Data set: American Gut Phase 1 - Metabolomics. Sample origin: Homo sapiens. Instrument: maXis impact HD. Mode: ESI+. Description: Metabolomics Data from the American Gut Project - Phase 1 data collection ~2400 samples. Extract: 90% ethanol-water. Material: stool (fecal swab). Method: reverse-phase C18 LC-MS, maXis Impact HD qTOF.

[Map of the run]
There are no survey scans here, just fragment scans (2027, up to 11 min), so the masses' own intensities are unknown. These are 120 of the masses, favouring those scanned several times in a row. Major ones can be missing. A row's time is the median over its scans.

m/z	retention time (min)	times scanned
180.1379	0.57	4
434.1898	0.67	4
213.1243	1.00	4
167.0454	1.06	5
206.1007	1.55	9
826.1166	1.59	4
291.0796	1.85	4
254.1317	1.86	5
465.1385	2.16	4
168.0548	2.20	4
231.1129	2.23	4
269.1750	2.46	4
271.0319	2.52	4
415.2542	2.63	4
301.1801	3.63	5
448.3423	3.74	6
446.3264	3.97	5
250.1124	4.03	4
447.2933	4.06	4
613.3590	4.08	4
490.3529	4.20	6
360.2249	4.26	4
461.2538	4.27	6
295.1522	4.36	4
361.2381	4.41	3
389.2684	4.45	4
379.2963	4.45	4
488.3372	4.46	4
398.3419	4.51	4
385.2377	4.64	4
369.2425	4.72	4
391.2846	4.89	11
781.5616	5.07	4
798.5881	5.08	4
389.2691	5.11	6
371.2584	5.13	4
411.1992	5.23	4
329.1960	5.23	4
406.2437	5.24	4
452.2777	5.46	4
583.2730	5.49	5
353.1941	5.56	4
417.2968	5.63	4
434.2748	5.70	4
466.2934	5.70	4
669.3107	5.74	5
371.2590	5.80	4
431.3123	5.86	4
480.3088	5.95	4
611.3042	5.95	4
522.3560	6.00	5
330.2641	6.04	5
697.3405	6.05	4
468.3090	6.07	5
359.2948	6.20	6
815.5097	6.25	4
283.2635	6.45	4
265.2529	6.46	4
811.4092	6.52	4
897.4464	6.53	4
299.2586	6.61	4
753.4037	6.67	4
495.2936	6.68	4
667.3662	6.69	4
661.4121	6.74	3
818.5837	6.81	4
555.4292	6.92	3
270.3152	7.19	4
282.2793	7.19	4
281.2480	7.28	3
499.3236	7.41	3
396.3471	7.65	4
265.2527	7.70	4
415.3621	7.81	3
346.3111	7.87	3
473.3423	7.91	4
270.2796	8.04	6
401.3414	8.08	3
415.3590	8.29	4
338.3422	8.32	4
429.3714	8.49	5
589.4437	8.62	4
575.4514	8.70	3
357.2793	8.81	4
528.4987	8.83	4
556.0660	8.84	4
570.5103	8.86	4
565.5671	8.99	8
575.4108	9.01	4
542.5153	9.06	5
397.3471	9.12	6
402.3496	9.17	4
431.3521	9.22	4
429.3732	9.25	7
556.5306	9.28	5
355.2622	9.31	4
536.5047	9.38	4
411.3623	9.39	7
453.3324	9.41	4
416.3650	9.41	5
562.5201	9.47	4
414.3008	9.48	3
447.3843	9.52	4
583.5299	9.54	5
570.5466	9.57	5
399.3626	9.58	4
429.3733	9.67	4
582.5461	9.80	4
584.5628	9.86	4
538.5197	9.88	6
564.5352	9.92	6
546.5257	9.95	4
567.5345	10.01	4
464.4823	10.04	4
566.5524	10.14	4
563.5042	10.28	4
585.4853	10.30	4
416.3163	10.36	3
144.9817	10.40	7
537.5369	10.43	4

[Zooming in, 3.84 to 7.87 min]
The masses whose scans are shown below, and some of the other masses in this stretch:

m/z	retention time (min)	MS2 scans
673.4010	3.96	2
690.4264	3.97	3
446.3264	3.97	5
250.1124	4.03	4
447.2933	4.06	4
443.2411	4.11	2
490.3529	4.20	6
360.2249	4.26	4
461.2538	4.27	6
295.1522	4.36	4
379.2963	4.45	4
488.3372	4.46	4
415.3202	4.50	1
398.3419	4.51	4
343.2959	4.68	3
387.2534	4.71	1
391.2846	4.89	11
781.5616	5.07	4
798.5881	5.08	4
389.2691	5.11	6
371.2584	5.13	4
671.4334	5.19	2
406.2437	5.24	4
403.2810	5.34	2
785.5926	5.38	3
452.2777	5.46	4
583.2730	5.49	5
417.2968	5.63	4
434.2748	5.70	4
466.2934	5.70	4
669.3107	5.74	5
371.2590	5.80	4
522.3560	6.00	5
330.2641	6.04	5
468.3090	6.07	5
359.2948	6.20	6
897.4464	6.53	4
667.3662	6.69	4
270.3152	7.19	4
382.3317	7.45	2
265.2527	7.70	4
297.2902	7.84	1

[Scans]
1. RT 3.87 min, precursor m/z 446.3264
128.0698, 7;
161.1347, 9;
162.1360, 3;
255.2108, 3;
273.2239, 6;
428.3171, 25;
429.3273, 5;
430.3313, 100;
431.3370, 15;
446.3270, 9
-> The ion is C27H44NO4+. A better scan would help confirm this.

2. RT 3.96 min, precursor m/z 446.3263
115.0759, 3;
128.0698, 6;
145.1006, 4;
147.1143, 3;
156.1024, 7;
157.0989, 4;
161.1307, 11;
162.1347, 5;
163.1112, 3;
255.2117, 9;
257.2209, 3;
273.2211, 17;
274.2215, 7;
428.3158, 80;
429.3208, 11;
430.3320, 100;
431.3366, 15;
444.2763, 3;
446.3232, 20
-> The ion is C27H44NO4+.

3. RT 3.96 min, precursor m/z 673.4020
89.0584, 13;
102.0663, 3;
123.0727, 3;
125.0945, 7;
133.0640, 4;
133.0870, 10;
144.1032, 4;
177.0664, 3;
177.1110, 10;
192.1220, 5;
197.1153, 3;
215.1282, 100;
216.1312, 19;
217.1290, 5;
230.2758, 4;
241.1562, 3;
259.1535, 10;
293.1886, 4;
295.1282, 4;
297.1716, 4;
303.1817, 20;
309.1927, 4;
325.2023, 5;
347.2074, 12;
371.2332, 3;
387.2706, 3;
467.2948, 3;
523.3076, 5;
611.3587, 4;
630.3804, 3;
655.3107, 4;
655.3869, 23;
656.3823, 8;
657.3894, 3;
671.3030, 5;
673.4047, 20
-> Tentative composition C31H61O15+. A better scan would help confirm this. Confidence 0.75.
Peak assignments:
  673.4047 C31H61O15+ (precursor)
  655.3869 C31H59O14+ (loss of H2O)
  347.2074 C17H31O7+
  259.1535 C13H23O5+
  215.1282 C11H19O4+
  177.1110 C8H17O4+

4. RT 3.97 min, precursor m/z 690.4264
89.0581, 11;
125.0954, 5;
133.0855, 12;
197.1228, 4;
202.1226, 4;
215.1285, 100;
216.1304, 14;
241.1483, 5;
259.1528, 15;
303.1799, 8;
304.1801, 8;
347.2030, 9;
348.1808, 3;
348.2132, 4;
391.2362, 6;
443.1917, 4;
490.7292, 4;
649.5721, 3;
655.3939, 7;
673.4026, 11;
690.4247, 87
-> C31H64NO15+; most likely C31H60O15 as [M+NH4]+. No structure assigned.

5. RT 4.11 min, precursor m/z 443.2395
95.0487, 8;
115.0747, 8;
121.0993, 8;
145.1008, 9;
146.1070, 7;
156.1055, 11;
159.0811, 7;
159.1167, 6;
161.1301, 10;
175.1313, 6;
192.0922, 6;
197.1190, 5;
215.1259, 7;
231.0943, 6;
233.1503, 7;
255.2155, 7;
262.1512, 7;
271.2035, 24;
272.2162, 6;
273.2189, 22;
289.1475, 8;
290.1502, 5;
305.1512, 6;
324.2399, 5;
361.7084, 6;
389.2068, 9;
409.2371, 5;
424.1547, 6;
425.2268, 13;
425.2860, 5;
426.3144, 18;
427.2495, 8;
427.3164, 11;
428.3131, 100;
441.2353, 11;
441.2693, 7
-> Small ions: 159.1167 C12H15+, 145.1008 C11H13+, 95.0487 C6H7O+.

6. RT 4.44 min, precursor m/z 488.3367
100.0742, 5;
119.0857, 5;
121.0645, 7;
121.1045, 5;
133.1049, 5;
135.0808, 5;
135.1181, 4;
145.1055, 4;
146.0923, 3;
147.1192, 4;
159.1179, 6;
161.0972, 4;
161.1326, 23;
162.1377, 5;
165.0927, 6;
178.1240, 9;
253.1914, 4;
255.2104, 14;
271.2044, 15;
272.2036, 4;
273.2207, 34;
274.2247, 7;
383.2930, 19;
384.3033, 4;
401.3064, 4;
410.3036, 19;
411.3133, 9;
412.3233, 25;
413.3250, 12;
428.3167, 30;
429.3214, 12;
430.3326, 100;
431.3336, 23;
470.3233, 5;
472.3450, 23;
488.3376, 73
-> Tentative composition C29H46NO5+. Confidence 0.59.
Peak assignments:
  488.3376 C29H46NO5+ (precursor)
  430.3326 C27H44NO3+ (loss of C2H2O2)
  428.3167 C27H42NO3+ (loss of C2H4O2)
  410.3036 C27H40NO2+ (loss of C2H6O3)
  383.2930 C26H39O2+
  273.2207 C19H29O+
  271.2044 C19H27O+
  255.2104 C19H27+
  161.1326 C12H17+
  135.0808 C9H11O+
  121.0645 C8H9O+
  119.0857 C9H11+

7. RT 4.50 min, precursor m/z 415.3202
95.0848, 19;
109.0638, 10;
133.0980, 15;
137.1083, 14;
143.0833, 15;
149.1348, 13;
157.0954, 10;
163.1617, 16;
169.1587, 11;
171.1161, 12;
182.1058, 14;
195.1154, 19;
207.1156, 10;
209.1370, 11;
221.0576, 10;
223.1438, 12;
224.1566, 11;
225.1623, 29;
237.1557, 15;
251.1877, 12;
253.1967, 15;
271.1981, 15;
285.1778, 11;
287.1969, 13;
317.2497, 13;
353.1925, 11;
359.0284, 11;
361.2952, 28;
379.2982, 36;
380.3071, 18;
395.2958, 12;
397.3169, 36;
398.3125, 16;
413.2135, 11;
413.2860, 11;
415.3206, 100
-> The ion is C27H43O3+.

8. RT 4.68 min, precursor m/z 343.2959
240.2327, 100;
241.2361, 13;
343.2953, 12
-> The ion is C19H39N2O3+. Confidence 1.00. Class: Carboxylic acids and derivatives.
Peak assignments:
  343.2953 C19H39N2O3+ (precursor)
  240.2327 C15H30NO+

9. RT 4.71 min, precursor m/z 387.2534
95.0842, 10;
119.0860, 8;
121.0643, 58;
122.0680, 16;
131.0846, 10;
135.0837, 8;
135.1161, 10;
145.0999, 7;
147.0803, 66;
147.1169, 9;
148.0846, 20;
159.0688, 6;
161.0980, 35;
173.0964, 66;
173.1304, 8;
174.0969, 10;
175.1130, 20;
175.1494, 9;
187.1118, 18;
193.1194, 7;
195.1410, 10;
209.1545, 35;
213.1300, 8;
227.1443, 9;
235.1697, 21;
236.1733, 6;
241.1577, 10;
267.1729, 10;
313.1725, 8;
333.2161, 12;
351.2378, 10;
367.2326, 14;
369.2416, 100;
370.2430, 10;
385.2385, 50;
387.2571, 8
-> C24H35O4+; most likely C24H34O4 as [M+H]+. No structure assigned. Confidence 0.93. Class: Steroids and steroid derivatives.
Peak assignments:
  369.2416 C24H33O3+ (loss of H2O)
  267.1729 C19H23O+
  241.1577 C17H21O+
  235.1697 C15H23O2+
  187.1118 C13H15O+
  173.0964 C12H13O+
  147.1169 C11H15+
  147.0803 C10H11O+
  135.1161 C10H15+
  131.0846 C10H11+
  121.0643 C8H9O+
  119.0860 C9H11+

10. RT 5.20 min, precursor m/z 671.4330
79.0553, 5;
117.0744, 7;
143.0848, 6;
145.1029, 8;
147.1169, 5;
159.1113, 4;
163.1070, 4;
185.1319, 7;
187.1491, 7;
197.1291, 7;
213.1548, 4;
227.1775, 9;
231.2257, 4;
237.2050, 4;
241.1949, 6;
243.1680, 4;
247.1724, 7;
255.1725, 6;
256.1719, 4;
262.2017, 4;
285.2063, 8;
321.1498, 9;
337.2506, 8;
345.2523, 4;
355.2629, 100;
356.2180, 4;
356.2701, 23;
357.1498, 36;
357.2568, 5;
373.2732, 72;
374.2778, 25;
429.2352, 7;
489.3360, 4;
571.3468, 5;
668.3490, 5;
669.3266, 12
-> Small ions: 147.1169 C11H15+, 143.0848 C11H11+.

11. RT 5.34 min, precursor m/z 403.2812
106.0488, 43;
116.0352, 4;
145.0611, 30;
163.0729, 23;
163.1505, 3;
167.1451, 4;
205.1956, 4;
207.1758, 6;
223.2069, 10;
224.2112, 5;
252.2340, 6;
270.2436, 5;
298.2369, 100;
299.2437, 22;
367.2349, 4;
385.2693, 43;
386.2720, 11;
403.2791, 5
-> C20H39N2O6+; most likely C20H38N2O6 as [M+H]+. No structure assigned. Confidence 0.95. Class: Carboxylic acids and derivatives.
Peak assignments:
  403.2791 C20H39N2O6+ (precursor)
  385.2693 C20H37N2O5+ (loss of H2O)
  298.2369 C17H32NO3+
  145.0611 C5H9N2O3+
  106.0488 C3H8NO3+
Ranked candidates for C20H38N2O6 [M+H]+:
  CCCCCCCCCCCCC(O)CC(=O)NCC(=O)NC(CO)C(=O)O (in silico), p=0.09
  CC(C)CCCCCCCCCC(O)CC(=O)NCC(=O)NC(CO)C(=O)O (in silico), p=0.04
  not listed, p=0.87

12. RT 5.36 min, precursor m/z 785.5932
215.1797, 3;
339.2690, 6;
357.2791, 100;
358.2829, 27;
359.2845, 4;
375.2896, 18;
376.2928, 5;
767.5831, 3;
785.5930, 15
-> The ion is C48H81O8+. Confidence 1.00. Class: Steroids and steroid derivatives.
Peak assignments:
  785.5930 C48H81O8+ (precursor)
  375.2896 C24H39O3+
  357.2791 C24H37O2+
  339.2690 C24H35O+

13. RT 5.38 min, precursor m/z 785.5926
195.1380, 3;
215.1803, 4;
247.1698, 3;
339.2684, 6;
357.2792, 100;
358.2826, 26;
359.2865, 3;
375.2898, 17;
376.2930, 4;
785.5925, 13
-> The ion is C48H81O8+. Confidence 1.00. Class: Steroids and steroid derivatives.
Peak assignments:
  785.5925 C48H81O8+ (precursor)
  375.2898 C24H39O3+
  357.2792 C24H37O2+
  339.2684 C24H35O+

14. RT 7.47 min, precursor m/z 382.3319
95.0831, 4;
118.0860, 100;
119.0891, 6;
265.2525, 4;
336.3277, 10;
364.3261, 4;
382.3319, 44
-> [M+H]+ of FA 18:1 amide of valine, C23H43NO3; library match, given at the level the spectrum supports. Belongs to N-acyl amide.
Peak assignments:
  382.3319 C23H44NO3+ (precursor)
  265.2525 C18H33O+
  118.0860 C5H12NO2+

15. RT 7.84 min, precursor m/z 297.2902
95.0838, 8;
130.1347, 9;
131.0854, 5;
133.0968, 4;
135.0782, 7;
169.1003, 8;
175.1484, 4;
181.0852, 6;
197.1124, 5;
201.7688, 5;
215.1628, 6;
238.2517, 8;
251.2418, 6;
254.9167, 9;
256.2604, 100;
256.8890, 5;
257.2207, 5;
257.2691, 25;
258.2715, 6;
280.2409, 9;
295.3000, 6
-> Tentative composition C18H37N2O+. Another ion of the same compound would help confirm this. Some main peaks are unassigned, so the spectrum may be mixed.

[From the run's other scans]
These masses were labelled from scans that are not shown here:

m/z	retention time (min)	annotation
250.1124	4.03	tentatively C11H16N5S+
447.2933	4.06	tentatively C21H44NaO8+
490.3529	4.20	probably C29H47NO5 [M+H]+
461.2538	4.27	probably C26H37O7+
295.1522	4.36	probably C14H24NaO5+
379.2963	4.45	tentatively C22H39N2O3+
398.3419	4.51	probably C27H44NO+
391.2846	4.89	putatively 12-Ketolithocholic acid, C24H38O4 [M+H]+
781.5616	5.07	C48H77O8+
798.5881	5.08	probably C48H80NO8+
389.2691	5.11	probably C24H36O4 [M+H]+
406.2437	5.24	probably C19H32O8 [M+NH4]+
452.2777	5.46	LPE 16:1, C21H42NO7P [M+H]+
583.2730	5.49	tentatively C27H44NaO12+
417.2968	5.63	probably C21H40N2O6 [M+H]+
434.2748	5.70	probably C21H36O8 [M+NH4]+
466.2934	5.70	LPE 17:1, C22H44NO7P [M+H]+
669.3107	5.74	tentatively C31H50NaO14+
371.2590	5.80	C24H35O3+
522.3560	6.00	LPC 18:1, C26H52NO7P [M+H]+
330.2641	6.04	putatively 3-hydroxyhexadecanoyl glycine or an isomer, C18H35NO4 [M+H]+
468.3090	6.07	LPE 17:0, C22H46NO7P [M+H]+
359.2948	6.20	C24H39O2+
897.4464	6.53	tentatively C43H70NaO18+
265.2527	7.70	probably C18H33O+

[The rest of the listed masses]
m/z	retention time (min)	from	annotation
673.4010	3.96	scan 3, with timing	probably [M+H]+ of the molecule that gives 690.4264 (C31H60O15), in a PEG-type series, so probably a contaminant
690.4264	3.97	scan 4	probably C31H60O15 [M+NH4]+, in a PEG-type series, so probably a contaminant
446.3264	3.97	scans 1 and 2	probably C27H44NO4+
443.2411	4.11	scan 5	not assigned
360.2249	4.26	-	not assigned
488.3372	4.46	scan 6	tentatively C29H46NO5+
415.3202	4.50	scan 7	probably C27H43O3+
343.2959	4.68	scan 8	C19H39N2O3+
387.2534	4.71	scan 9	probably C24H34O4 [M+H]+
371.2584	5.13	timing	probably [M+H-H2O]+ of the molecule that gives 389.2691 (C24H36O4)
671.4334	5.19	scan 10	not assigned
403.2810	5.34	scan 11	probably C20H38N2O6 [M+H]+
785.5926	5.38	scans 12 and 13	C48H81O8+
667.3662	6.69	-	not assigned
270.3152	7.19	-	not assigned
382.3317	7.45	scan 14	putatively FA 18:1 amide of valine, C23H43NO3 [M+H]+
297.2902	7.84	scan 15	tentatively C18H37N2O+ (the spectrum may be mixed)

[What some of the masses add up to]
- At 3.97 min, 2 masses probably come from one molecule, C31H60O15, in a PEG-type series, so probably a contaminant: 690.4264 [M+NH4]+ and 673.4010 [M+H]+.
- At 5.11 min, 2 masses probably come from one molecule, C24H36O4: 389.2691 [M+H]+ and 371.2584 [M+H-H2O]+.